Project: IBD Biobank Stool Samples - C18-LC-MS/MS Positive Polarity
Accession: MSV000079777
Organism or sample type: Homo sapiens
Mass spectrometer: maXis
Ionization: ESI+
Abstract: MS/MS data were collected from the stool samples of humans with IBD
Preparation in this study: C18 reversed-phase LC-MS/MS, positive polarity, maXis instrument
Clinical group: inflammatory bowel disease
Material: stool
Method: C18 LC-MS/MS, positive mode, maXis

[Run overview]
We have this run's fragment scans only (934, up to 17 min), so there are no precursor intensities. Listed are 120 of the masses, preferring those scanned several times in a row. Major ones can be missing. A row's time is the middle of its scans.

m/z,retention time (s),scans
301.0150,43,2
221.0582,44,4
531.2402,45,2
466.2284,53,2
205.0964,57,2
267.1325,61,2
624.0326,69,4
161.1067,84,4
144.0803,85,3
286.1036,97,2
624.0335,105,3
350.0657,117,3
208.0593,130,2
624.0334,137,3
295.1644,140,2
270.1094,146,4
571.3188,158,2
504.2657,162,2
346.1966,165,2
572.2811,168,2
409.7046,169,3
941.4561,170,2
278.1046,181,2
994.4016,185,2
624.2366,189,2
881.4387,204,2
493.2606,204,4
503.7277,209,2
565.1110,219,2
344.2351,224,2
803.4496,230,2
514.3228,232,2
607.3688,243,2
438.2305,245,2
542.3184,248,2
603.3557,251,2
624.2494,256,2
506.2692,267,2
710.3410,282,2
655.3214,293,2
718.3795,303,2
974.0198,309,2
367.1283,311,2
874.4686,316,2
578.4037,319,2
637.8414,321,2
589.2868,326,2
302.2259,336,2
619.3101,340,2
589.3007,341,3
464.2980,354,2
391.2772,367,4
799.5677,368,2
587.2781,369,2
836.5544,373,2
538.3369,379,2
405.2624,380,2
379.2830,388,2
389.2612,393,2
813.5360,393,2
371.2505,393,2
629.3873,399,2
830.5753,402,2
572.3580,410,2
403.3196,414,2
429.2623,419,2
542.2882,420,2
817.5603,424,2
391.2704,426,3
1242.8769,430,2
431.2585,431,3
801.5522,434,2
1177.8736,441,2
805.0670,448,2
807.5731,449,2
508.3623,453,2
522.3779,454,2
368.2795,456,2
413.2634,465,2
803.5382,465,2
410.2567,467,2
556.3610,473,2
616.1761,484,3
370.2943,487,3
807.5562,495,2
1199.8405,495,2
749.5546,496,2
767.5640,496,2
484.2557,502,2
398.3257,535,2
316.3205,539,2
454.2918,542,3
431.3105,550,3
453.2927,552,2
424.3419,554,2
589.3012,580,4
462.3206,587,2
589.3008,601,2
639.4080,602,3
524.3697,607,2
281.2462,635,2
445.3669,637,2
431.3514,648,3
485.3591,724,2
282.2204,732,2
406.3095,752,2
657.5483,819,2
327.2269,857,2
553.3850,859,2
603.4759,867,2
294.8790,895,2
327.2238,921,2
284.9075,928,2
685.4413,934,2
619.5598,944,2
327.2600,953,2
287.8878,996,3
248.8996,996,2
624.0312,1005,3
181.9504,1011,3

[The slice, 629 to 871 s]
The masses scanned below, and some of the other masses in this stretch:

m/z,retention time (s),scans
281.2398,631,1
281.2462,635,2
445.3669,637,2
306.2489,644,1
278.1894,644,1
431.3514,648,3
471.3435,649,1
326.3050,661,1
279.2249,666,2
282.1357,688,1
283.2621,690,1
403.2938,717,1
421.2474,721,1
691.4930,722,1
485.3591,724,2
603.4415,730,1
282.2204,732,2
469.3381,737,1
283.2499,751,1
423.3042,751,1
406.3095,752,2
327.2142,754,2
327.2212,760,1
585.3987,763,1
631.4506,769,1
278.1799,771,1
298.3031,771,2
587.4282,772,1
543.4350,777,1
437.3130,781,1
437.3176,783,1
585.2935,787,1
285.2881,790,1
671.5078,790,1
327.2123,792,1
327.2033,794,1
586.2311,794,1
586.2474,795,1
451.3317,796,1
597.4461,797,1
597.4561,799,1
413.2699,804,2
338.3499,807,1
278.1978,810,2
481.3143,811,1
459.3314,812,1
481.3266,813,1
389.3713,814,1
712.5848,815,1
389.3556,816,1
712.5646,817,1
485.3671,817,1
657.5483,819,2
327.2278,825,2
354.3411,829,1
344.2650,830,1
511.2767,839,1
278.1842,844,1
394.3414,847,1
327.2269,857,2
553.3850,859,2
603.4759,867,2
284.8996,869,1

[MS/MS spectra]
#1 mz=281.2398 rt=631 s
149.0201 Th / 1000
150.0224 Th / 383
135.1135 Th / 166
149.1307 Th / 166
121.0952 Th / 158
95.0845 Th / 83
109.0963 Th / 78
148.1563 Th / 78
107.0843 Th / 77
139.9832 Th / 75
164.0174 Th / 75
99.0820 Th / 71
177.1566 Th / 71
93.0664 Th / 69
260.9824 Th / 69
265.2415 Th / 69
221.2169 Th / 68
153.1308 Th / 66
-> Not annotated.

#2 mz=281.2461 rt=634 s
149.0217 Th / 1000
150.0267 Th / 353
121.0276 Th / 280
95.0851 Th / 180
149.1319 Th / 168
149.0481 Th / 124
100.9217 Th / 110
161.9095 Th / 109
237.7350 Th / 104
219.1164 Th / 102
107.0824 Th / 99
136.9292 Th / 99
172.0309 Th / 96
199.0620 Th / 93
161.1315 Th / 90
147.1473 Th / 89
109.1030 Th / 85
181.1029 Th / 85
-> Small ions: 149.1319 C11H17+, 95.0851 C7H11+.

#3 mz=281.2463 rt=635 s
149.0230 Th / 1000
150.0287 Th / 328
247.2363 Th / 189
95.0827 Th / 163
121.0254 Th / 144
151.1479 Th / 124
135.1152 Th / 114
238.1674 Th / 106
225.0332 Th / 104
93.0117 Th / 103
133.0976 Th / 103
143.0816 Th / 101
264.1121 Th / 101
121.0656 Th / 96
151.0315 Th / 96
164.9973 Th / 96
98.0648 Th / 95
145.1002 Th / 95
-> Small ions: 151.1479 C11H19+.

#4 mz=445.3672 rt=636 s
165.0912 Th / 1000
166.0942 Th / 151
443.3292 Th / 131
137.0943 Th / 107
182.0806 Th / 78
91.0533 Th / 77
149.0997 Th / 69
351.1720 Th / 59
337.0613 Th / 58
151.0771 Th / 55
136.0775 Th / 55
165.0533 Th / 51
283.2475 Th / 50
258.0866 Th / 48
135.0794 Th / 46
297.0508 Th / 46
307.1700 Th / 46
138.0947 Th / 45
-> Ion formula C29H49O3+; adduct and structure open.

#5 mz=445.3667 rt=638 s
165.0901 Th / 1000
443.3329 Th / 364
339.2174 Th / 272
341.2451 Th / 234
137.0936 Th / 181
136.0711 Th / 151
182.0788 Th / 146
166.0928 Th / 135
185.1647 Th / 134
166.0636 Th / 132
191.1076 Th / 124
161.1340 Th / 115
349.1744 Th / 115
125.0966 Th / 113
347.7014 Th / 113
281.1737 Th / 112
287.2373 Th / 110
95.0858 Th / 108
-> Ion formula probably C29H49O3+. Some main peaks are unassigned, so the spectrum may be mixed.

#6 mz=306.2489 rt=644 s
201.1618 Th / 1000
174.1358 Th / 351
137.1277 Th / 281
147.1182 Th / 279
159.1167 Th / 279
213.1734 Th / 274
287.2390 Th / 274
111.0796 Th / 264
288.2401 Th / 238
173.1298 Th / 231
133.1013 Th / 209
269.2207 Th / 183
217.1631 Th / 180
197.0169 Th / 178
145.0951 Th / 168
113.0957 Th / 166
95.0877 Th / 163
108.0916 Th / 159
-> Unknown.

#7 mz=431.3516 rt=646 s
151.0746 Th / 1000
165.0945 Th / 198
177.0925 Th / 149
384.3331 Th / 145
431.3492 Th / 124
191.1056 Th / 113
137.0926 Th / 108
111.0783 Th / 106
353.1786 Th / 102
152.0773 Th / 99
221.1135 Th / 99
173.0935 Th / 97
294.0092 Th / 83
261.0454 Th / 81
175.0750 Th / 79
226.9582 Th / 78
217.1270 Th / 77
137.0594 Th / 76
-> Ion formula probably C28H47O3+.

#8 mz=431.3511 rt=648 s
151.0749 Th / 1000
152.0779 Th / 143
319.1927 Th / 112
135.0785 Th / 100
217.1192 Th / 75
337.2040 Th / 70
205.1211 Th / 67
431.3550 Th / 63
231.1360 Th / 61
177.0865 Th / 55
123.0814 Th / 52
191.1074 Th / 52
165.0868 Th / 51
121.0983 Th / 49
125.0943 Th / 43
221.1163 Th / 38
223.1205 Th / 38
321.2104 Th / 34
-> Ion formula probably C28H47O3+. This scan alone may not settle the call.

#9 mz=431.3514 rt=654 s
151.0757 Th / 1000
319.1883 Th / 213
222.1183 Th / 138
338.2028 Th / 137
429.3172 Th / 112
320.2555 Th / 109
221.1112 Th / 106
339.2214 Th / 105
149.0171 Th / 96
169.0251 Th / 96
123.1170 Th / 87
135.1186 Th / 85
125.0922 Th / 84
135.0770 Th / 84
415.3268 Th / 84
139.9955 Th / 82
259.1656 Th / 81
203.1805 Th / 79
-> Ion formula probably C28H47O3+.

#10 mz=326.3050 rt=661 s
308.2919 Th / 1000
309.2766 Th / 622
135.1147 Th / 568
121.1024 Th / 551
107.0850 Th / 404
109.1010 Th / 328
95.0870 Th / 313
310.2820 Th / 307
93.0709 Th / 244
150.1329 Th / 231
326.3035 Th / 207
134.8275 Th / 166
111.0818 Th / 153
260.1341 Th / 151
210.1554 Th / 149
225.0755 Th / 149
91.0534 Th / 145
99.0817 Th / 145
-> Precursor loses NH3 to 309.2766. Small ions: 109.1010 C8H13+, 107.0850 C8H11+, 91.0534 C7H7+.

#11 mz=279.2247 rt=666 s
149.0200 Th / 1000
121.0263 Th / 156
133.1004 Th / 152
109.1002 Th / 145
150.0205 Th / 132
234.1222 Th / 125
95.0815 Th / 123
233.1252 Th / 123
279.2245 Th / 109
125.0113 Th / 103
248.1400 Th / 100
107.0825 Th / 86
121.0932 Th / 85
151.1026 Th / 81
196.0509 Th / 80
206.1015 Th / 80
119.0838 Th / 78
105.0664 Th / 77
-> No annotation.

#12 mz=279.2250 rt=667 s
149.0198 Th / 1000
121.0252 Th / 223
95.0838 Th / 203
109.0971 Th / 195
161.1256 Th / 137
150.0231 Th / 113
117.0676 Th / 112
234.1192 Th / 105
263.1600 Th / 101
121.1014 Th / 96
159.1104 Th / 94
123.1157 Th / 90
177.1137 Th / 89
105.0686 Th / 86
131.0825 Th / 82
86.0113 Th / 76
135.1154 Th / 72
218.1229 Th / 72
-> Unknown.

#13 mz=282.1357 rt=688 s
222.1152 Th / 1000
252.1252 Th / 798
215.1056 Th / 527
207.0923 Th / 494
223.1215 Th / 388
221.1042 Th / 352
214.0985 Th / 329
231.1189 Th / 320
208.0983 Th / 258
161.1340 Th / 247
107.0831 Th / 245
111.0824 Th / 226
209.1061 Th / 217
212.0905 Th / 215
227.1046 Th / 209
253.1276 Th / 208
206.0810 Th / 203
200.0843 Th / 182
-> Precursor loses CH2O to 252.1252, C2H4O2 to 222.1152.

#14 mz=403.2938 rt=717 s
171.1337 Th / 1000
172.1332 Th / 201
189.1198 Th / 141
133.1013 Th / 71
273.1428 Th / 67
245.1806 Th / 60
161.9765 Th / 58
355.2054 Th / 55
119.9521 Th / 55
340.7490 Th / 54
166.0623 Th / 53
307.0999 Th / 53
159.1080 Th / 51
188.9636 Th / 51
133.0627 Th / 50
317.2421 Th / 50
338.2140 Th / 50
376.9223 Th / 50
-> Small ions: 172.1332 C9H18NO2+, 133.1013 C10H13+.

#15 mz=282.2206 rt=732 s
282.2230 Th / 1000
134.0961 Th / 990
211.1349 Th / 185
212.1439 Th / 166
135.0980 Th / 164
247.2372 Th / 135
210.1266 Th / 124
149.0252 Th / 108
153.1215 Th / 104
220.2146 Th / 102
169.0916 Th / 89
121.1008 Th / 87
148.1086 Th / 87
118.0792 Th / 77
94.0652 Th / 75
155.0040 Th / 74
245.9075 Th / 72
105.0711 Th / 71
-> Small ions: 134.0961 C9H12N+, 121.1008 C9H13+, 94.0652 C6H8N+. Candidate ion formulas, none certain: C20H28N+ 0.39.

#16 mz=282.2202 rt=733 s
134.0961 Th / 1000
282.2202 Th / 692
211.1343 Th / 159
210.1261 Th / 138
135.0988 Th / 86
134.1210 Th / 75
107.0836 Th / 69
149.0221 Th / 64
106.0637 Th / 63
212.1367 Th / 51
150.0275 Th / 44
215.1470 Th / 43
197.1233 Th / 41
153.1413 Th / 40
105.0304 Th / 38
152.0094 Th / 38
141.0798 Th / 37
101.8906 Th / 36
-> Likely DBDPA, CC(C)(C)c1ccc(Nc2ccc(C(C)(C)C)cc2)cc1 or a close isomer (C20H27N, [M+H]+). Class: Benzene and substituted derivatives.
Possible structures for C20H27N [M+H]+ (probability): DBDPA, CC(C)(C)c1ccc(Nc2ccc(C(C)(C)C)cc2)cc1 0.48; N-phenyl-4-(2,4,4-trimethylpentan-2-yl)aniline, CC(C)(C)CC(C)(C)c1ccc(Nc2ccccc2)cc1 0.17; not listed 0.35

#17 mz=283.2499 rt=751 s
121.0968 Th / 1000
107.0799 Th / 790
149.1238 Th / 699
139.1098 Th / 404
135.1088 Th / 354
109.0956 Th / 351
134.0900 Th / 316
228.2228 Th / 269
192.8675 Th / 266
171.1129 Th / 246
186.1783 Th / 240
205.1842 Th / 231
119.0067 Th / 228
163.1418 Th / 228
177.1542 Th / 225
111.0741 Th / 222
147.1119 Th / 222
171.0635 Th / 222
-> Unknown.

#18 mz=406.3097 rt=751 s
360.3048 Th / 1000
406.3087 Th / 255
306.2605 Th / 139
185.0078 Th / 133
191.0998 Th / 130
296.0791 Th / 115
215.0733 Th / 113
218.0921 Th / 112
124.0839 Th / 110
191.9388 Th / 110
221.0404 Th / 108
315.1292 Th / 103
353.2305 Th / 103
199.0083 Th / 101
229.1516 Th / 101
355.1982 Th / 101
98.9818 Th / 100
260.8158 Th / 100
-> Precursor loses CH2O2 to 360.3048.

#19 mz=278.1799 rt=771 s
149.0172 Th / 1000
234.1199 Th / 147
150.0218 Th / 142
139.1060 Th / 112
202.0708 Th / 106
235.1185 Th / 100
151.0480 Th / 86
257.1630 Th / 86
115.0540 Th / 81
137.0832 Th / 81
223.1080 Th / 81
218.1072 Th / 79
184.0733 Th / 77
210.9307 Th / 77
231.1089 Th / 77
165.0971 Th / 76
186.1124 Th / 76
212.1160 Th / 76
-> Not annotated.

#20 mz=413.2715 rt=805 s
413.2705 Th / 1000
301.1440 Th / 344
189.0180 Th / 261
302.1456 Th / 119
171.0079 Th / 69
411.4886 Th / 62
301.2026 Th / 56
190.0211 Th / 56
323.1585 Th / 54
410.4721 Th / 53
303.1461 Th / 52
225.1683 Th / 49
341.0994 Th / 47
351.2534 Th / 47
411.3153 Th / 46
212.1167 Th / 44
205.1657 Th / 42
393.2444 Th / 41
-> Ion formula probably C23H41O4S+.

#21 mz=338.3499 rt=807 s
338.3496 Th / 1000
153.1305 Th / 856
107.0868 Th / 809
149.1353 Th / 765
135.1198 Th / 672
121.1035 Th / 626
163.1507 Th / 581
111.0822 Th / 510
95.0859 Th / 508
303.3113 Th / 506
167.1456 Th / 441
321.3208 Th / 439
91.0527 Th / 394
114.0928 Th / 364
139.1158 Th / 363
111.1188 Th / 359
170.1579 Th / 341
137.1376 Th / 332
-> Precursor loses H2O + NH3 to 303.3113. Small ions: 95.0859 C7H11+.

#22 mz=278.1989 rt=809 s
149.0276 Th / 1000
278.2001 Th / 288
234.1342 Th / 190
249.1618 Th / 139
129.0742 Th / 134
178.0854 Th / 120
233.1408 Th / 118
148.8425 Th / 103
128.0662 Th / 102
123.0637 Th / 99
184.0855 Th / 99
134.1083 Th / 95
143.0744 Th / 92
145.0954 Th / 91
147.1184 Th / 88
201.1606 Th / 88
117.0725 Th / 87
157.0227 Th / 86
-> Precursor loses C2H7N to 233.1408.

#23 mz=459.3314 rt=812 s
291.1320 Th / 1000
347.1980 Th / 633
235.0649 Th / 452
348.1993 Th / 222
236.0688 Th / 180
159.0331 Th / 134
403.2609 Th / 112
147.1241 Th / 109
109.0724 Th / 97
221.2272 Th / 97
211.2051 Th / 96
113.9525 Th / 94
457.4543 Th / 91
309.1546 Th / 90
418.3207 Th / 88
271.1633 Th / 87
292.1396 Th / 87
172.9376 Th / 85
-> Small ions: 147.1241 C5H15N4O+.

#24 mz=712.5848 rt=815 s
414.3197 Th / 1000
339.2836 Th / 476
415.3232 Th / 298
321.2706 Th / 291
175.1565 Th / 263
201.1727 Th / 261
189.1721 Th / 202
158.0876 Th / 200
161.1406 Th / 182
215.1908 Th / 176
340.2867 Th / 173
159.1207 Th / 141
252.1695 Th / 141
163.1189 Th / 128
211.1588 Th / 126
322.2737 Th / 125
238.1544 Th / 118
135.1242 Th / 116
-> Ion formula probably C45H78NO5+.

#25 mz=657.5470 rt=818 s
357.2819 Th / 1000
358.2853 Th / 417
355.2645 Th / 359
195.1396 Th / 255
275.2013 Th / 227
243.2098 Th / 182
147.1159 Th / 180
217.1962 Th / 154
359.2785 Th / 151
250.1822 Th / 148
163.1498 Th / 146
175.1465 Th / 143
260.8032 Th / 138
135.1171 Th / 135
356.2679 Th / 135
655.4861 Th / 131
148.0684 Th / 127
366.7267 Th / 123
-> Small ions: 147.1159 C11H15+, 135.1171 C10H15+.

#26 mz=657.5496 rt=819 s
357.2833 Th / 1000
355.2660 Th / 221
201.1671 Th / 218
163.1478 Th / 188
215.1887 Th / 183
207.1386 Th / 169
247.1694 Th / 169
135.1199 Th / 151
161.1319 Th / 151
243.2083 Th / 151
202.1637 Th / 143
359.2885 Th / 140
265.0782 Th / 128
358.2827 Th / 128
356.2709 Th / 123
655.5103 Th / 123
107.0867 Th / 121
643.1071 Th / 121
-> Small ions: 163.1478 C12H19+, 161.1319 C12H17+.

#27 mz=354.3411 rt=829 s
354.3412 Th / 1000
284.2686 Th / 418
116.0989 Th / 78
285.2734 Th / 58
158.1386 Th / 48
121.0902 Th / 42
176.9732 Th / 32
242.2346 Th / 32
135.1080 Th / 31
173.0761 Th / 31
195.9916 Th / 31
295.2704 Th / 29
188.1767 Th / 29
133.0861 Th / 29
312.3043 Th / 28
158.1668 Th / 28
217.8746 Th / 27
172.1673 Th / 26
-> Small ions: 133.0861 C6H13O3+.

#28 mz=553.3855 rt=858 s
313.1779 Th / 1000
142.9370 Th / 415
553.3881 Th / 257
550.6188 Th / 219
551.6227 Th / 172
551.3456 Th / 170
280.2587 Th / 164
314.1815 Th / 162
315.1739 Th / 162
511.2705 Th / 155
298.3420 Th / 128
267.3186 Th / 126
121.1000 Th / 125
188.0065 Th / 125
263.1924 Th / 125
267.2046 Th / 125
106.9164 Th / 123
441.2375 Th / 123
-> Tentatively vitamin e succinate, Cc1c(C)c2c(c(C)c1OC(=O)CCC(=O)O)CCC(C)(CCCC(C)CCCC(C)CCCC(C)C)O2 or a related isomer (C33H54O5, [M+Na]+). Some main peaks are unassigned, so the spectrum may be mixed.

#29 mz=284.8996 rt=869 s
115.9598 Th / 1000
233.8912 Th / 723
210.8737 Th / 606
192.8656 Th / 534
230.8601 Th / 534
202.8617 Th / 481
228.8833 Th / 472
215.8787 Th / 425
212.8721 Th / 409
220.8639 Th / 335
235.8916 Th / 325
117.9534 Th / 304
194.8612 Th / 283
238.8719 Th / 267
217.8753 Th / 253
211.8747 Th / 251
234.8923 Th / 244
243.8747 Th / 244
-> Likely inorganic or metal-containing ion.

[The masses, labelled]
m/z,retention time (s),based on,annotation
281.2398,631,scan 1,unassigned
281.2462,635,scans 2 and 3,unassigned
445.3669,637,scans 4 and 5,C29H49O3+
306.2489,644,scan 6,unassigned
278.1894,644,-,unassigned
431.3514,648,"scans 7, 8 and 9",tentatively C28H47O3+
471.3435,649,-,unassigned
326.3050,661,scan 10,unassigned
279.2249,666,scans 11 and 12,unassigned
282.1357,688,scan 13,unassigned
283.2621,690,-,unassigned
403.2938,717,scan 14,unassigned
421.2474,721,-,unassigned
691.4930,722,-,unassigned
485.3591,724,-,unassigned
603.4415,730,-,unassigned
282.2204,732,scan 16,"likely DBDPA or an isomer, C20H27N [M+H]+, usually a lab contaminant"
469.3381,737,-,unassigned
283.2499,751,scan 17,unassigned
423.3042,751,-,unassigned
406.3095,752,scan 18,unassigned
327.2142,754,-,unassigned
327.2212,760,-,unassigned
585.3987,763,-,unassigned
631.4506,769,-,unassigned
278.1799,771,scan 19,unassigned
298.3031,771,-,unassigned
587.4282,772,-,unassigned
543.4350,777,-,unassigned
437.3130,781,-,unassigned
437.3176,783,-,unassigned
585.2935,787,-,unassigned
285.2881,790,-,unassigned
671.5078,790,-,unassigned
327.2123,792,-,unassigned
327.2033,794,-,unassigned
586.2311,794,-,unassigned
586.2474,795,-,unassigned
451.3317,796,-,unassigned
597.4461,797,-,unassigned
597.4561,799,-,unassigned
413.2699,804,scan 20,tentatively C23H41O4S+
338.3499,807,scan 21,unassigned
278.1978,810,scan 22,unassigned
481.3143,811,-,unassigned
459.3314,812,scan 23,unassigned
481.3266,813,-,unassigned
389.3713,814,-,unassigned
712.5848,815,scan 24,tentatively C45H78NO5+
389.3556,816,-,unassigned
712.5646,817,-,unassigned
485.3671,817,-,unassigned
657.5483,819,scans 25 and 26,unassigned
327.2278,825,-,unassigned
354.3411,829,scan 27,unassigned
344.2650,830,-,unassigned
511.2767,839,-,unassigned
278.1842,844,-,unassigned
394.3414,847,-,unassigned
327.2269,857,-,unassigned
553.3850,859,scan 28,"tentatively vitamin e succinate or an isomer, C33H54O5 [M+Na]+ (the spectrum may be mixed)"
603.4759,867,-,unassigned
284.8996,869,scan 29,probably an inorganic or metal-containing ion